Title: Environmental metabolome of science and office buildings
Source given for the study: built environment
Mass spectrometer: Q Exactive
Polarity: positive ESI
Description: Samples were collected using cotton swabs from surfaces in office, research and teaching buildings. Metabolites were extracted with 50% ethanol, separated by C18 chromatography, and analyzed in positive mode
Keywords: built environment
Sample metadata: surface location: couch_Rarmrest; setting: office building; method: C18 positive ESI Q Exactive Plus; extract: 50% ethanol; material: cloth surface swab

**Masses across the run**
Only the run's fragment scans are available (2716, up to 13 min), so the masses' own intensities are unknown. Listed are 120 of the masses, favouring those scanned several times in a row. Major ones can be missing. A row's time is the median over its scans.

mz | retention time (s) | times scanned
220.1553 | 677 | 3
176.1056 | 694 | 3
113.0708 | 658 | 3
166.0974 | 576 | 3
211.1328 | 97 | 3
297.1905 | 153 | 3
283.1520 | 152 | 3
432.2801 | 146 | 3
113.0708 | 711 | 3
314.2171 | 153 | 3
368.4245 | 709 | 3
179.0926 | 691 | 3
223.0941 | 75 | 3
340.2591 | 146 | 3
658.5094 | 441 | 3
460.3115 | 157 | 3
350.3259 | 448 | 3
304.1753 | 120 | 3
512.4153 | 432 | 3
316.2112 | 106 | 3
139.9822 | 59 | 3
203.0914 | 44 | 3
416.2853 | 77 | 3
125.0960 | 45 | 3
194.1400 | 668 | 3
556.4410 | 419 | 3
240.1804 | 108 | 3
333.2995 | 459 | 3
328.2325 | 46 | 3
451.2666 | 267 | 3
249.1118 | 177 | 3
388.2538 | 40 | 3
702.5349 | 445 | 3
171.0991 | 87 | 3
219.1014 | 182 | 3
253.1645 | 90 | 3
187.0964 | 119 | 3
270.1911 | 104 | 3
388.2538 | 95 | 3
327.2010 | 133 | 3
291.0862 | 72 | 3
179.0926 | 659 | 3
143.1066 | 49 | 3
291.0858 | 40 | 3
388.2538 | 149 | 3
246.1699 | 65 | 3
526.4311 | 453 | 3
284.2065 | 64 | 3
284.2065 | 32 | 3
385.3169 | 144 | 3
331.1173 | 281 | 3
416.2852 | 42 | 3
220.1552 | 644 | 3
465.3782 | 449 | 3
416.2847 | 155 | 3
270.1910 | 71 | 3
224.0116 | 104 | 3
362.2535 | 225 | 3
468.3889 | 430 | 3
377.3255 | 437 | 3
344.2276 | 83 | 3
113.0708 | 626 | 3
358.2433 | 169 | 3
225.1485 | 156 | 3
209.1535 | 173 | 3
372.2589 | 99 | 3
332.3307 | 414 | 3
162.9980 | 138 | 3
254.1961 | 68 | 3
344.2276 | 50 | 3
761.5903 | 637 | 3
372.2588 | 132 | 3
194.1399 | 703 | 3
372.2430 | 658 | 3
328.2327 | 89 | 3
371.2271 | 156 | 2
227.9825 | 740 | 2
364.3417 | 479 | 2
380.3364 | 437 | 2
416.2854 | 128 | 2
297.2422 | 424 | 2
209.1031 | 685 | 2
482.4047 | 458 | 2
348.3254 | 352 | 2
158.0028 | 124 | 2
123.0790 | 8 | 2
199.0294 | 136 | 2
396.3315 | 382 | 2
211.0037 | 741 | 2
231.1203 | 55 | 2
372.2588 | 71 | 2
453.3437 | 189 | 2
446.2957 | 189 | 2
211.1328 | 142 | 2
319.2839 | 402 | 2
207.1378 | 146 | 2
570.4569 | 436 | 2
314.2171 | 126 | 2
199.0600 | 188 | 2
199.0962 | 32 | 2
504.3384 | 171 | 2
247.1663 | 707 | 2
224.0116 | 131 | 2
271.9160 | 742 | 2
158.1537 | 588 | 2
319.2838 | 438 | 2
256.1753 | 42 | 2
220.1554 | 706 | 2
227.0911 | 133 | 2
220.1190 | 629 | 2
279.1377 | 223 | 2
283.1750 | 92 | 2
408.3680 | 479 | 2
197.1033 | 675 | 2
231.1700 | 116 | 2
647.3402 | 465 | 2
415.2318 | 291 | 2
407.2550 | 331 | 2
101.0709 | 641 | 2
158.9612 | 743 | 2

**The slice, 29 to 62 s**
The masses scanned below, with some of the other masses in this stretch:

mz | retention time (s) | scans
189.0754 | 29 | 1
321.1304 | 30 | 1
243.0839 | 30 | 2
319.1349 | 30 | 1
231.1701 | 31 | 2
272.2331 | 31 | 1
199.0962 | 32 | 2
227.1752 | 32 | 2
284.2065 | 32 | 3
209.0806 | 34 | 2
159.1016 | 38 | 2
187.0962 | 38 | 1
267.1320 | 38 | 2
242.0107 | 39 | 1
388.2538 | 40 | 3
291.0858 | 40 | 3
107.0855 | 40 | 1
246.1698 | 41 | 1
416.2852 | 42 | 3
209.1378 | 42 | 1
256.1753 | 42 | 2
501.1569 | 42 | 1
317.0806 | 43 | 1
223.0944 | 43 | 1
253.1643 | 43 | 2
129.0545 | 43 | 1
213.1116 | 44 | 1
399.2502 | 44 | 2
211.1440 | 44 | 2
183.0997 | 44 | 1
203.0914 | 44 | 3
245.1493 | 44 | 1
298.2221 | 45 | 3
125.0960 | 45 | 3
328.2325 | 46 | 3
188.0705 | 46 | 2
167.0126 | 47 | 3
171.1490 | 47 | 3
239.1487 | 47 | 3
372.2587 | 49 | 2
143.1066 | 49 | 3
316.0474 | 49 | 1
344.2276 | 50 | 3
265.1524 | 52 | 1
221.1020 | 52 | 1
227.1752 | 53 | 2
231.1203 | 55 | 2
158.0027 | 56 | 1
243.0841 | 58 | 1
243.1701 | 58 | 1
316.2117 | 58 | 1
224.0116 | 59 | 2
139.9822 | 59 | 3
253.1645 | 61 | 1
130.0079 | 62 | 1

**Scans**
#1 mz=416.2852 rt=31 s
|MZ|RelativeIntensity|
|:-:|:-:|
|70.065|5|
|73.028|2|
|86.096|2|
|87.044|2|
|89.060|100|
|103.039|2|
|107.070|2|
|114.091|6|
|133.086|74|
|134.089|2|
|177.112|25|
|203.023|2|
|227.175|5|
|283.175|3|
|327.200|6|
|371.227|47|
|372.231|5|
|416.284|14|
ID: Likely formula C18H38O9 ([M+NH4]+, ion C18H42NO9+). (p = 0.83).
Structure candidates for C18H38O9 [M+NH4]+, most likely first: 3,6,9,12,15,18,21,24-octaoxahexacosan-1-ol, CCOCCOCCOCCOCCOCCOCCOCCOCCO: 41% | none of these: 59%
Peak assignments: 89.060: C4H9O2+ | 133.086: C6H13O3+ | 177.112: C8H17O4+ | 327.200: C14H31O8+ loss of C4H11NO | 371.227: C16H35O9+ loss of C2H7N | 416.284: C18H42NO9+ (precursor)

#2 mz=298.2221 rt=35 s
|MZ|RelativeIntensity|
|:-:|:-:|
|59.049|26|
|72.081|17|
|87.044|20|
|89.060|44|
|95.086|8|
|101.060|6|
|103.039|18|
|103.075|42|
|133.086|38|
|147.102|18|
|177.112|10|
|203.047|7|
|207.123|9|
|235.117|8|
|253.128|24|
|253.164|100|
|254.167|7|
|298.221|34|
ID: Best ion formula, uncertain: C13H32NO6+. (p = 0.69).
Structure candidates for C13H28O6 [M+NH4]+, most likely first: 1,1-diethoxy-2-[2-[2-(2-methoxyethoxy)ethoxy]ethoxy]ethane, CCOC(COCCOCCOCCOC)OCC: 12% | none of these: 88%
Peak assignments: 59.049: C3H7O+ | 87.044: C4H7O2+ | 89.060: C4H9O2+ | 95.086: C7H11+ | 101.060: C5H9O2+ | 103.039: C4H7O3+ | 103.075: C5H11O2+ | 133.086: C6H13O3+ | 147.102: C7H15O3+ | 253.164: C11H25O6+ loss of C2H7N | 298.221: C13H32NO6+ (precursor)

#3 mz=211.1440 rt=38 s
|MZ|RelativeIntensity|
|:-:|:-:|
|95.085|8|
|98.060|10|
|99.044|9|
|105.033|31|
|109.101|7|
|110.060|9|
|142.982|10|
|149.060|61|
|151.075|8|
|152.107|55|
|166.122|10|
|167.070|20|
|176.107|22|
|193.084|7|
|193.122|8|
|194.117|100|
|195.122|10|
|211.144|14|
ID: Ion formula C11H19N2O2+; adduct and structure open. (p = 1.00).
Peak assignments: 95.085: C7H11+ | 98.060: C5H8NO+ | 99.044: C5H7O2+ | 105.033: C7H5O+ | 109.101: C8H13+ | 110.060: C6H8NO+ | 151.075: C9H11O2+ loss of C2H8N2 | 152.107: C9H14NO+ loss of C2H5NO | 166.122: C10H16NO+ loss of CH3NO | 176.107: C11H14NO+ loss of H2O + NH3 | 194.117: C11H16NO2+ loss of NH3 | 211.144: C11H19N2O2+ (precursor)

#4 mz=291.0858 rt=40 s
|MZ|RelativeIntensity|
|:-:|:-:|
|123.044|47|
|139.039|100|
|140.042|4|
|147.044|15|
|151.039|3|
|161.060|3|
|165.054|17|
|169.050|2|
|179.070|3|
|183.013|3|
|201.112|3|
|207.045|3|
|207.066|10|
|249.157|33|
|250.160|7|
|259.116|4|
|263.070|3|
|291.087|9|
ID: Level 2: epicatechin | C15H14O6 | [M+H]+ | Oc1cc(O)c2c(c1)OC(c1ccc(O)c(O)c1)C(O)C2 Could also be 3`,4,4`,5,7-Pentahydroxyflavan (Oc1cc(O)c2c(c1)OC(c1ccc(O)c(O)c1)CC2O).
Peak assignments: 123.044: C7H7O2+ | 139.039: C7H7O3+ | 147.044: C9H7O2+ | 151.039: C8H7O3+ | 161.060: C10H9O2+ | 165.054: C9H9O3+ | 169.050: C8H9O4+ | 179.070: C10H11O3+ | 207.066: C11H11O4+ loss of C4H4O2 | 291.087: C15H15O6+ (precursor)

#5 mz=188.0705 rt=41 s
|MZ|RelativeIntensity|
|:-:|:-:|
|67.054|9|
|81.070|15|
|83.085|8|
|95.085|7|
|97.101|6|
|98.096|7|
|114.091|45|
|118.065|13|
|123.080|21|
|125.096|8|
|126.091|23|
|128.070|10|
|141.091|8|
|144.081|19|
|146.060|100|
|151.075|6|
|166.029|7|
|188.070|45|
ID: Ion formula C11H10NO2+; adduct and structure open. (p = 0.99).
Peak assignments: 67.054: C5H7+ | 118.065: C8H8N+ loss of C3H2O2 | 144.081: C10H10N+ loss of CO2 | 146.060: C9H8NO+ loss of C2H2O | 188.070: C11H10NO2+ (precursor)

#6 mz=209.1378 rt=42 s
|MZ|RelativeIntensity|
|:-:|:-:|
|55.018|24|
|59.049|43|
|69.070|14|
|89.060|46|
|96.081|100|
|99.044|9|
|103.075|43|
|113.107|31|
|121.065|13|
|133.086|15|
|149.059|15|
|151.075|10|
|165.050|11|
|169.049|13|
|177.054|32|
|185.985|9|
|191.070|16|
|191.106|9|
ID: Likely formula C9H20O5 ([M+H]+, ion C9H21O5+).

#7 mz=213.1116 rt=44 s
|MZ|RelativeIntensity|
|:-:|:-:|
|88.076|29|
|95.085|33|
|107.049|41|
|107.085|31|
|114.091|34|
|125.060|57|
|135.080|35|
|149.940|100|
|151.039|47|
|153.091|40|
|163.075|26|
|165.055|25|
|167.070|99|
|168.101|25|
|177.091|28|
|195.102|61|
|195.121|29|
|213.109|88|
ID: Mass differences fit H2O to 195.102, 2 H2O to 177.091, C2H6O to 167.070, C2H4O2 to 153.091. By mass alone: 135.080 C9H11O+, 125.060 C7H9O2+, 107.085 C8H11+, 107.049 C7H7O+, 95.085 C7H11+, 88.076 C4H10NO+. Formula: undetermined. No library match.

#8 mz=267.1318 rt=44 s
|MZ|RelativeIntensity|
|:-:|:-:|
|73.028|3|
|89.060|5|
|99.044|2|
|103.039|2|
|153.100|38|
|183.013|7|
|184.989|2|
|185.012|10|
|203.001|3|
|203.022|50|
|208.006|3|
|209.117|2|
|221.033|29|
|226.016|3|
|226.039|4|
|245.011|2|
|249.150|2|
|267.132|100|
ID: Ion formula C11H20N2NaO4+; adduct and structure open. Another ion of the same compound would help confirm this.

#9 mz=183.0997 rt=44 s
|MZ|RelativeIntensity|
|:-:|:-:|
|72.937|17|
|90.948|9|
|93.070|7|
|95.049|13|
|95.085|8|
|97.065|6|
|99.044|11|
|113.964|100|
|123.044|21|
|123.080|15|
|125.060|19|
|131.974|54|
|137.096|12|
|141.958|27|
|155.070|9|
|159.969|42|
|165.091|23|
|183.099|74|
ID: By mass alone: 155.070 C8H11O3+, 137.096 C9H13O+, 125.060 C7H9O2+, 123.080 C8H11O+, 123.044 C7H7O2+, 99.044 C5H7O2+, 97.065 C6H9O+, 95.085 C7H11+, 95.049 C6H7O+, 93.070 C7H9+. Formula: undetermined. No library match.

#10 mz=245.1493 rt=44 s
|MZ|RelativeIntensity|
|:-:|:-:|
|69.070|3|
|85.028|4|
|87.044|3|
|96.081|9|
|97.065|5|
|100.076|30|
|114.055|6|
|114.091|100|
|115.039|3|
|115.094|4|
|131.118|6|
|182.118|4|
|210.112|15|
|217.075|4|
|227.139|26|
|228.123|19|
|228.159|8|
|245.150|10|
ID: Likely formula C11H20N2O4 ([M+H]+, ion C11H21N2O4+). (p = 0.86).
Peak assignments: 96.081: C6H10N+ | 97.065: C6H9O+ | 100.076: C5H10NO+ | 114.055: C5H8NO2+ | 114.091: C6H12NO+ | 131.118: C6H15N2O+ | 182.118: C10H16NO2+ loss of CH5NO2 | 210.112: C11H16NO3+ loss of H2O + NH3 | 227.139: C11H19N2O3+ loss of H2O | 228.123: C11H18NO4+ loss of NH3 | 245.150: C11H21N2O4+ (precursor)

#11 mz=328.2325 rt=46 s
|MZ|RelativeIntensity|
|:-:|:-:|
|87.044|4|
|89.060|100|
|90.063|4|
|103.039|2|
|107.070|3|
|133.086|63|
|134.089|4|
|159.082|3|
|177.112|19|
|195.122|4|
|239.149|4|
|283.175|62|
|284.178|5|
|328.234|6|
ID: Tentatively CCOCCOCCOCCOCCOCCOCCO (C14H30O7, [M+NH4]+). (p = 0.62).
Structure candidates for C14H30O7 [M+NH4]+, most likely first: CCOCCOCCOCCOCCOCCOCCO: 62% | none of these: 38%
Peak assignments: 89.060: C4H9O2+ | 133.086: C6H13O3+ | 177.112: C8H17O4+ | 195.122: C8H19O5+ | 283.175: C12H27O7+ loss of C2H7N | 328.234: C14H34NO7+ (precursor)

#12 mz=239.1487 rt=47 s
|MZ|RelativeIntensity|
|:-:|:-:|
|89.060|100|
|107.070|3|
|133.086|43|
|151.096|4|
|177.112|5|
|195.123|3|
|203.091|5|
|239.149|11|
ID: Ion formula C10H23O6+; adduct and structure open. (p = 1.00).
Peak assignments: 89.060: C4H9O2+ | 133.086: C6H13O3+ | 177.112: C8H17O4+ loss of C2H6O2 | 239.149: C10H23O6+ (precursor)

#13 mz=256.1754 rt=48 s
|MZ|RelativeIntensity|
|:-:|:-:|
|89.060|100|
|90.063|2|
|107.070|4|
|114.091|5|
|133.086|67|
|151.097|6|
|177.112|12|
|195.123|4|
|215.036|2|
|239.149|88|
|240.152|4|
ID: C10H22O6, seen as [M+NH4]+; assigned to pentaethylene glycol, OCCOCCOCCOCCOCCO. (p = 0.91).
Structure candidates for C10H22O6 [M+NH4]+, most likely first: pentaethylene glycol, OCCOCCOCCOCCOCCO: 91% | none of these: 9%
Peak assignments: 89.060: C4H9O2+ | 133.086: C6H13O3+ | 151.097: C6H15O4+ | 177.112: C8H17O4+ | 195.123: C8H19O5+ loss of C2H7NO | 239.149: C10H23O6+ loss of NH3

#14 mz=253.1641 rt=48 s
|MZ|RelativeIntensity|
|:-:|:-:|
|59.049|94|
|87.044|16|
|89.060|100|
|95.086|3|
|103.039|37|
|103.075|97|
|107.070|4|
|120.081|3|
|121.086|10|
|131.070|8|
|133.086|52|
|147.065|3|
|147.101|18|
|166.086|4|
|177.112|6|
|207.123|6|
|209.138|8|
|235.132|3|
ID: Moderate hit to 2,5,8,11,14-Pentaoxahexadecan-16-ol, COCCOCCOCCOCCOCCO; C11H24O6 as [M+H]+. The formula is firmer than the structure.
Peak assignments: 59.049: C3H7O+ | 87.044: C4H7O2+ | 89.060: C4H9O2+ | 103.075: C5H11O2+ | 133.086: C6H13O3+ | 147.101: C7H15O3+ | 177.112: C8H17O4+ loss of C3H8O2

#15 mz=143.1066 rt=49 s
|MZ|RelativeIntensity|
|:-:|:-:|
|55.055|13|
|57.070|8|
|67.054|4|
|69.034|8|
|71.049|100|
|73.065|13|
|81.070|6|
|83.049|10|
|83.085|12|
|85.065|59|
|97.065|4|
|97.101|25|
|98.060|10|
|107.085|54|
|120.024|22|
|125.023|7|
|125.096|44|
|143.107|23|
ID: Likely formula C8H14O2 ([M+H]+, ion C8H15O2+). (p = 0.89).
Peak assignments: 55.055: C4H7+ loss of C4H8O2 | 57.070: C4H9+ loss of C4H6O2 | 69.034: C4H5O+ loss of C4H10O | 71.049: C4H7O+ loss of C4H8O | 73.065: C4H9O+ loss of C4H6O | 81.070: C6H9+ loss of C2H6O2 | 83.049: C5H7O+ loss of C3H8O | 83.085: C6H11+ loss of C2H4O2 | 85.065: C5H9O+ loss of C3H6O | 97.065: C6H9O+ loss of C2H6O | 97.101: C7H13+ loss of CH2O2 | 107.085: C8H11+ loss of 2 H2O | 125.096: C8H13O+ loss of H2O | 143.107: C8H15O2+ (precursor)

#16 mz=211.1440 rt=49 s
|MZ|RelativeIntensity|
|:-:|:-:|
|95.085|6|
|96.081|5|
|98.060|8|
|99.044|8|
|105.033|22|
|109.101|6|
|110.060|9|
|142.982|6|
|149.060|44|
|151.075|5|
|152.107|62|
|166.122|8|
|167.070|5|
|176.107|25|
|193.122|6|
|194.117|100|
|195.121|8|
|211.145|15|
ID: Ion formula C11H19N2O2+; adduct and structure open. (p = 1.00).
Peak assignments: 95.085: C7H11+ | 96.081: C6H10N+ | 98.060: C5H8NO+ | 99.044: C5H7O2+ | 105.033: C7H5O+ | 109.101: C8H13+ | 110.060: C6H8NO+ | 151.075: C9H11O2+ loss of C2H8N2 | 152.107: C9H14NO+ loss of C2H5NO | 166.122: C10H16NO+ loss of CH3NO | 176.107: C11H14NO+ loss of H2O + NH3 | 194.117: C11H16NO2+ loss of NH3 | 211.145: C11H19N2O2+ (precursor)

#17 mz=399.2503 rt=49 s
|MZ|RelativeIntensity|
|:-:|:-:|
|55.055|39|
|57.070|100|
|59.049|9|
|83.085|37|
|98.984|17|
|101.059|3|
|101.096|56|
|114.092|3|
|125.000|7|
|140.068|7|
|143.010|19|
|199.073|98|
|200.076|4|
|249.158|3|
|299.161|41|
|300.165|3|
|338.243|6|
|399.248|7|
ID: Tri(butoxyethyl)phosphate, CCCCOCCOP(=O)(OCCOCCCC)OCCOCCCC or a close isomer (C18H39O7P, [M+H]+). (p = 0.96). Class: Organic phosphoric acids and derivatives.
Structure candidates for C18H39O7P [M+H]+, most likely first: Tri(butoxyethyl)phosphate, CCCCOCCOP(=O)(OCCOCCCC)OCCOCCCC: 48% | none of these: 52%
Peak assignments: 55.055: C4H7+ | 57.070: C4H9+ | 59.049: C3H7O+ | 83.085: C6H11+ | 98.984: H4O4P+ | 101.096: C6H13O+ | 125.000: C2H6O4P+ | 143.010: C2H8O5P+ | 199.073: C6H16O5P+ | 299.161: C12H28O6P+ | 399.248: C18H40O7P+ (precursor)

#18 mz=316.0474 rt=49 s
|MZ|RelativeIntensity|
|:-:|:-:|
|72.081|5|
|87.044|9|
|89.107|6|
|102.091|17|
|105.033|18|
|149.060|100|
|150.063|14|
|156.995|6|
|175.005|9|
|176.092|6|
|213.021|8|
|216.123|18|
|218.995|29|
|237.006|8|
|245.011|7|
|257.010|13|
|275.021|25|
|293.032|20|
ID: Probably not a sample metabolite as such: calcium adduct ion, CaC8H19NO7Cl+. (p = 0.55)

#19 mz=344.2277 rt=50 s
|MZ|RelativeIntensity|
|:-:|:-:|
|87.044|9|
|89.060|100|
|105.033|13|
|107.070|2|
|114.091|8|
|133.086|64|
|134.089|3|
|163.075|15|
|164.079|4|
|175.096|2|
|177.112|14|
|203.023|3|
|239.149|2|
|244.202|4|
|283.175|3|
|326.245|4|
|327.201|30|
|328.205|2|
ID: C14H30O8, seen as [M+NH4]+; assigned to heptaethylene glycol, OCCOCCOCCOCCOCCOCCOCCO. (p = 0.94).
Structure candidates for C14H30O8 [M+NH4]+, most likely first: heptaethylene glycol, OCCOCCOCCOCCOCCOCCOCCO: 94% | none of these: 6%
Peak assignments: 87.044: C4H7O2+ | 89.060: C4H9O2+ | 105.033: C7H5O+ | 133.086: C6H13O3+ | 163.075: C10H11O2+ | 177.112: C8H17O4+ | 327.201: C14H31O8+ loss of NH3

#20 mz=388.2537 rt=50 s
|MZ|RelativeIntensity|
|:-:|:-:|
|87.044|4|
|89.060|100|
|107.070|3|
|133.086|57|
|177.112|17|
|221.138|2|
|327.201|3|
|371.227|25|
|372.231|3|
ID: C16H34O9, seen as [M+NH4]+; assigned to Octaethylene glycol, OCCOCCOCCOCCOCCOCCOCCOCCO. (p = 0.91).
Structure candidates for C16H34O9 [M+NH4]+, most likely first: Octaethylene glycol, OCCOCCOCCOCCOCCOCCOCCOCCO: 91% | none of these: 9%
Peak assignments: 87.044: C4H7O2+ | 89.060: C4H9O2+ | 133.086: C6H13O3+ | 177.112: C8H17O4+ | 371.227: C16H35O9+ loss of NH3

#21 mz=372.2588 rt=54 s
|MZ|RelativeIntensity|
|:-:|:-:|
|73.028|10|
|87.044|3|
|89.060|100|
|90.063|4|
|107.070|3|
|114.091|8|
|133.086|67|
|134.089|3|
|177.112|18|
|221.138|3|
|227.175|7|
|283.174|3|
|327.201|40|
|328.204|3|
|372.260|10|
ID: Likely formula C16H34O8 ([M+NH4]+, ion C16H38NO8+). (p = 0.93).
Structure candidates for C16H34O8 [M+NH4]+, most likely first: CCOCCOCCOCCOCCOCCOCCOCCO: 20% | none of these: 80%
Peak assignments: 73.028: C3H5O2+ | 89.060: C4H9O2+ | 133.086: C6H13O3+ | 177.112: C8H17O4+ | 327.201: C14H31O8+ loss of C2H7N | 372.260: C16H38NO8+ (precursor)

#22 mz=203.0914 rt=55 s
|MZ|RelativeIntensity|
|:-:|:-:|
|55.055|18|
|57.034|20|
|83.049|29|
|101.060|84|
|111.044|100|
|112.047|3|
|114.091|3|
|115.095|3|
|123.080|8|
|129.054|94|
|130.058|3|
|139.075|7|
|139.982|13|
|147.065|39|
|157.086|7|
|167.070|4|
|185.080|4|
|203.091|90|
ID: Ion formula C9H15O5+; adduct and structure open. (p = 1.00).
Peak assignments: 55.055: C4H7+ | 57.034: C3H5O+ | 83.049: C5H7O+ | 101.060: C5H9O2+ | 111.044: C6H7O2+ loss of C3H8O3 | 123.080: C8H11O+ loss of CH4O4 | 129.054: C6H9O3+ loss of C3H6O2 | 139.075: C8H11O2+ loss of CH2O2 + H2O | 147.065: C6H11O4+ loss of C3H4O | 157.086: C8H13O3+ loss of CH2O2 | 185.080: C9H13O4+ loss of H2O | 203.091: C9H15O5+ (precursor)

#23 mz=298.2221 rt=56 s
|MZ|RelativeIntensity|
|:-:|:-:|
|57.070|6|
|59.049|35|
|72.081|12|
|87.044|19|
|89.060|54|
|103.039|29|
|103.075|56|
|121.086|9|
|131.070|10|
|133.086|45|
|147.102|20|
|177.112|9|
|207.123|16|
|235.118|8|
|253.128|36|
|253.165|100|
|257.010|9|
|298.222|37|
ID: Best ion formula, uncertain: C13H32NO6+. (p = 0.69).
Structure candidates for C13H28O6 [M+NH4]+, most likely first: 1,1-diethoxy-2-[2-[2-(2-methoxyethoxy)ethoxy]ethoxy]ethane, CCOC(COCCOCCOCCOC)OCC: 12% | none of these: 88%
Peak assignments: 57.070: C4H9+ | 59.049: C3H7O+ | 87.044: C4H7O2+ | 89.060: C4H9O2+ | 103.039: C4H7O3+ | 103.075: C5H11O2+ | 121.086: C5H13O3+ | 131.070: C6H11O3+ | 133.086: C6H13O3+ | 147.102: C7H15O3+ | 253.165: C11H25O6+ loss of C2H7N | 298.222: C13H32NO6+ (precursor)

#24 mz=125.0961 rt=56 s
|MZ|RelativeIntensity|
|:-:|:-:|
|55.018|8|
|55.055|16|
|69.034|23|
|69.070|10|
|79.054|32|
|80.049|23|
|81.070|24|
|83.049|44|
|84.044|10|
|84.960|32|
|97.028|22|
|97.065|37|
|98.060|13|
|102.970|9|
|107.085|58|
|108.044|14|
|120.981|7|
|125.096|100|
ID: Appears at about the same time as scan 15, and together they fit one molecule, C8H14O2, as [M+H]+ there and [M+H-H2O]+ here. The ion is then C8H13O+.
Peak assignments: 55.018: C3H3O+ loss of C5H10 | 55.055: C4H7+ loss of C4H6O | 69.034: C4H5O+ loss of C4H8 | 69.070: C5H9+ loss of C3H4O | 79.054: C6H7+ loss of C2H6O | 81.070: C6H9+ loss of C2H4O | 83.049: C5H7O+ loss of C3H6 | 97.065: C6H9O+ loss of C2H4 | 107.085: C8H11+ loss of H2O | 125.096: C8H13O+ (precursor)

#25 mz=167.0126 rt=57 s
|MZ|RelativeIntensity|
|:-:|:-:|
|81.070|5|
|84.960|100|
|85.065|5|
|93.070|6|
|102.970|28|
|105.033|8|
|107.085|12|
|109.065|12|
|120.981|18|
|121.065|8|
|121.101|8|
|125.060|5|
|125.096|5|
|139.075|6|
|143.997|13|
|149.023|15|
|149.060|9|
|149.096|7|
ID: Reads as inorganic or metal-containing ion. This scan alone may not settle the call. (p = 0.78)

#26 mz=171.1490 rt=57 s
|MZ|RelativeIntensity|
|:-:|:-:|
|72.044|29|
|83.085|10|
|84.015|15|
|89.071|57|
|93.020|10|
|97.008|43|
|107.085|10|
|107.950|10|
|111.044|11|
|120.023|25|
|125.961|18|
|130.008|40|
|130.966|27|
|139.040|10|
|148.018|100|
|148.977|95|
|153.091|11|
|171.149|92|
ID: Best ion formula, uncertain: C9H19N2O+. This scan alone may not settle the call. Some main peaks are unassigned, so the spectrum may be mixed.

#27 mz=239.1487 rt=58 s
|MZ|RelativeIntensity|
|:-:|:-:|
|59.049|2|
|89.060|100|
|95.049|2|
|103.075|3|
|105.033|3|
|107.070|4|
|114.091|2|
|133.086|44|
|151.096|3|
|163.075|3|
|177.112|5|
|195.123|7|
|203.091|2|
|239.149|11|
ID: [M+H]+ of C10H22O6, probably pentaethylene glycol, OCCOCCOCCOCCOCCO. (p = 0.88).
Structure candidates for C10H22O6 [M+H]+, most likely first: pentaethylene glycol, OCCOCCOCCOCCOCCO: 88% | none of these: 12%
Peak assignments: 89.060: C4H9O2+ | 133.086: C6H13O3+ | 177.112: C8H17O4+ loss of C2H6O2 | 195.123: C8H19O5+ loss of C2H4O | 239.149: C10H23O6+ (precursor)

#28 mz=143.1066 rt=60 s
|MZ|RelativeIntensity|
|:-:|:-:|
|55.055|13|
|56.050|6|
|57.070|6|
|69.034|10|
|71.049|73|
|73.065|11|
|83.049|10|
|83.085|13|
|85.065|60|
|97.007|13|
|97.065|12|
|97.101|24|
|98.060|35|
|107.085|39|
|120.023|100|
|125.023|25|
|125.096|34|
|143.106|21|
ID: Ion formula C8H15O2+; adduct and structure open. (p = 1.00).
Peak assignments: 55.055: C4H7+ loss of C4H8O2 | 57.070: C4H9+ loss of C4H6O2 | 69.034: C4H5O+ loss of C4H10O | 71.049: C4H7O+ loss of C4H8O | 73.065: C4H9O+ loss of C4H6O | 83.049: C5H7O+ loss of C3H8O | 83.085: C6H11+ loss of C2H4O2 | 85.065: C5H9O+ loss of C3H6O | 97.065: C6H9O+ loss of C2H6O | 97.101: C7H13+ loss of CH2O2 | 107.085: C8H11+ loss of 2 H2O | 125.096: C8H13O+ loss of H2O | 143.106: C8H15O2+ (precursor)

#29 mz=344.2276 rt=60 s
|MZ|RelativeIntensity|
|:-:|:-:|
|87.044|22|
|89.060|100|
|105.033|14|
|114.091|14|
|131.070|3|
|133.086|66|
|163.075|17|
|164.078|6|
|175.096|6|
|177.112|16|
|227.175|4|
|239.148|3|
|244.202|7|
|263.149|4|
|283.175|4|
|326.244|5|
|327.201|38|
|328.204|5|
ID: C14H30O8, seen as [M+NH4]+; assigned to heptaethylene glycol, OCCOCCOCCOCCOCCOCCOCCO. (p = 0.93).
Structure candidates for C14H30O8 [M+NH4]+, most likely first: heptaethylene glycol, OCCOCCOCCOCCOCCOCCOCCO: 93% | none of these: 7%
Peak assignments: 87.044: C4H7O2+ | 89.060: C4H9O2+ | 105.033: C7H5O+ | 133.086: C6H13O3+ | 163.075: C10H11O2+ | 175.096: C8H15O4+ | 177.112: C8H17O4+ | 327.201: C14H31O8+ loss of NH3

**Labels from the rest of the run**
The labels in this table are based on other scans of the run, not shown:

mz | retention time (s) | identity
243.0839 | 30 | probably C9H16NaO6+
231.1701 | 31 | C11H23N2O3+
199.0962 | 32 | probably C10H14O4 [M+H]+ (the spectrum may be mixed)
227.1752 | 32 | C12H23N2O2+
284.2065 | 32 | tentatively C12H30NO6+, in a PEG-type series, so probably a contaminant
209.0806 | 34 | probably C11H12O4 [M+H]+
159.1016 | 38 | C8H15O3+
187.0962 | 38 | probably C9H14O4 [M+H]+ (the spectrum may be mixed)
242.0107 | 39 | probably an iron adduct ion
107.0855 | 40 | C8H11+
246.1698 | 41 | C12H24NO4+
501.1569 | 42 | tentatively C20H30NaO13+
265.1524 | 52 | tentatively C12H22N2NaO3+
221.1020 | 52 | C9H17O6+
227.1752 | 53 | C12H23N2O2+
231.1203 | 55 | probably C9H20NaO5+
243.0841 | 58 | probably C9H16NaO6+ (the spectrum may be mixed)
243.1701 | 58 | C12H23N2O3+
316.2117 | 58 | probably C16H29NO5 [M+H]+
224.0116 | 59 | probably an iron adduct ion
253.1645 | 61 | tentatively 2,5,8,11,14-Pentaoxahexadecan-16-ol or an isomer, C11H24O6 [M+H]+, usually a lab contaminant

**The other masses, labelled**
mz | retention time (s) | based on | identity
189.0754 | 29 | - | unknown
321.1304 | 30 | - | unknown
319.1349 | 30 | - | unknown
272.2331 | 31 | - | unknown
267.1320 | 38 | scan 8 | probably C11H20N2NaO4+
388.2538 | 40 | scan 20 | Octaethylene glycol, C16H34O9 [M+NH4]+, usually a lab contaminant
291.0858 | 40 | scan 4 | putatively epicatechin or an isomer, C15H14O6 [M+H]+
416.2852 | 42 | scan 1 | probably C18H38O9 [M+NH4]+, in a PEG-type series, so probably a contaminant
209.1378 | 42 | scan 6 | probably C9H20O5 [M+H]+
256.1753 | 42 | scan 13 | pentaethylene glycol, C10H22O6 [M+NH4]+, usually a lab contaminant
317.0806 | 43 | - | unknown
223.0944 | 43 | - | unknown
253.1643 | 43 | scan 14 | tentatively 2,5,8,11,14-Pentaoxahexadecan-16-ol or an isomer, C11H24O6 [M+H]+, usually a lab contaminant
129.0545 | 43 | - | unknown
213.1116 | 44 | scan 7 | unknown
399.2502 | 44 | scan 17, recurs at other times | Tri(butoxyethyl)phosphate or an isomer, C18H39O7P [M+H]+, usually a lab contaminant (perhaps background, or a peak's tail)
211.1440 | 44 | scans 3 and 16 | C11H19N2O2+
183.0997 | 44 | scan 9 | unknown
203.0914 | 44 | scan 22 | C9H15O5+
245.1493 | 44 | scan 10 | probably C11H20N2O4 [M+H]+
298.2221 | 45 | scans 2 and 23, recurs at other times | tentatively C13H32NO6+ (perhaps background, or a peak's tail)
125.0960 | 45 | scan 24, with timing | probably [M+H-H2O]+ of the molecule that gives 143.1066 (C8H14O2)
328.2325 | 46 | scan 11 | tentatively CCOCCOCCOCCOCCOCCOCCO, C14H30O7 [M+NH4]+, usually a lab contaminant
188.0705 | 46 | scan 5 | C11H10NO2+
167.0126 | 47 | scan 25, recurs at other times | probably an inorganic or metal-containing ion (perhaps background, or a peak's tail)
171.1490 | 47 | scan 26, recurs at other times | tentatively C9H19N2O+ (the spectrum may be mixed) (perhaps background, or a peak's tail)
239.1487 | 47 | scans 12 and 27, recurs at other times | likely pentaethylene glycol, C10H22O6 [M+H]+, usually a lab contaminant (perhaps background, or a peak's tail)
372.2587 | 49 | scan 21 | probably C16H34O8 [M+NH4]+, in a PEG-type series, so probably a contaminant
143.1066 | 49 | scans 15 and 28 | probably C8H14O2 [M+H]+
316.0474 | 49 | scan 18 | probably a calcium adduct ion
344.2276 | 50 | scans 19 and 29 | heptaethylene glycol, C14H30O8 [M+NH4]+, usually a lab contaminant
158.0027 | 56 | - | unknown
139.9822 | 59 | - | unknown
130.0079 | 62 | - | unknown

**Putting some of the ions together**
- At 49 s, 2 masses probably come from one molecule, C8H14O2: 143.1066 [M+H]+ and 125.0960 [M+H-H2O]+.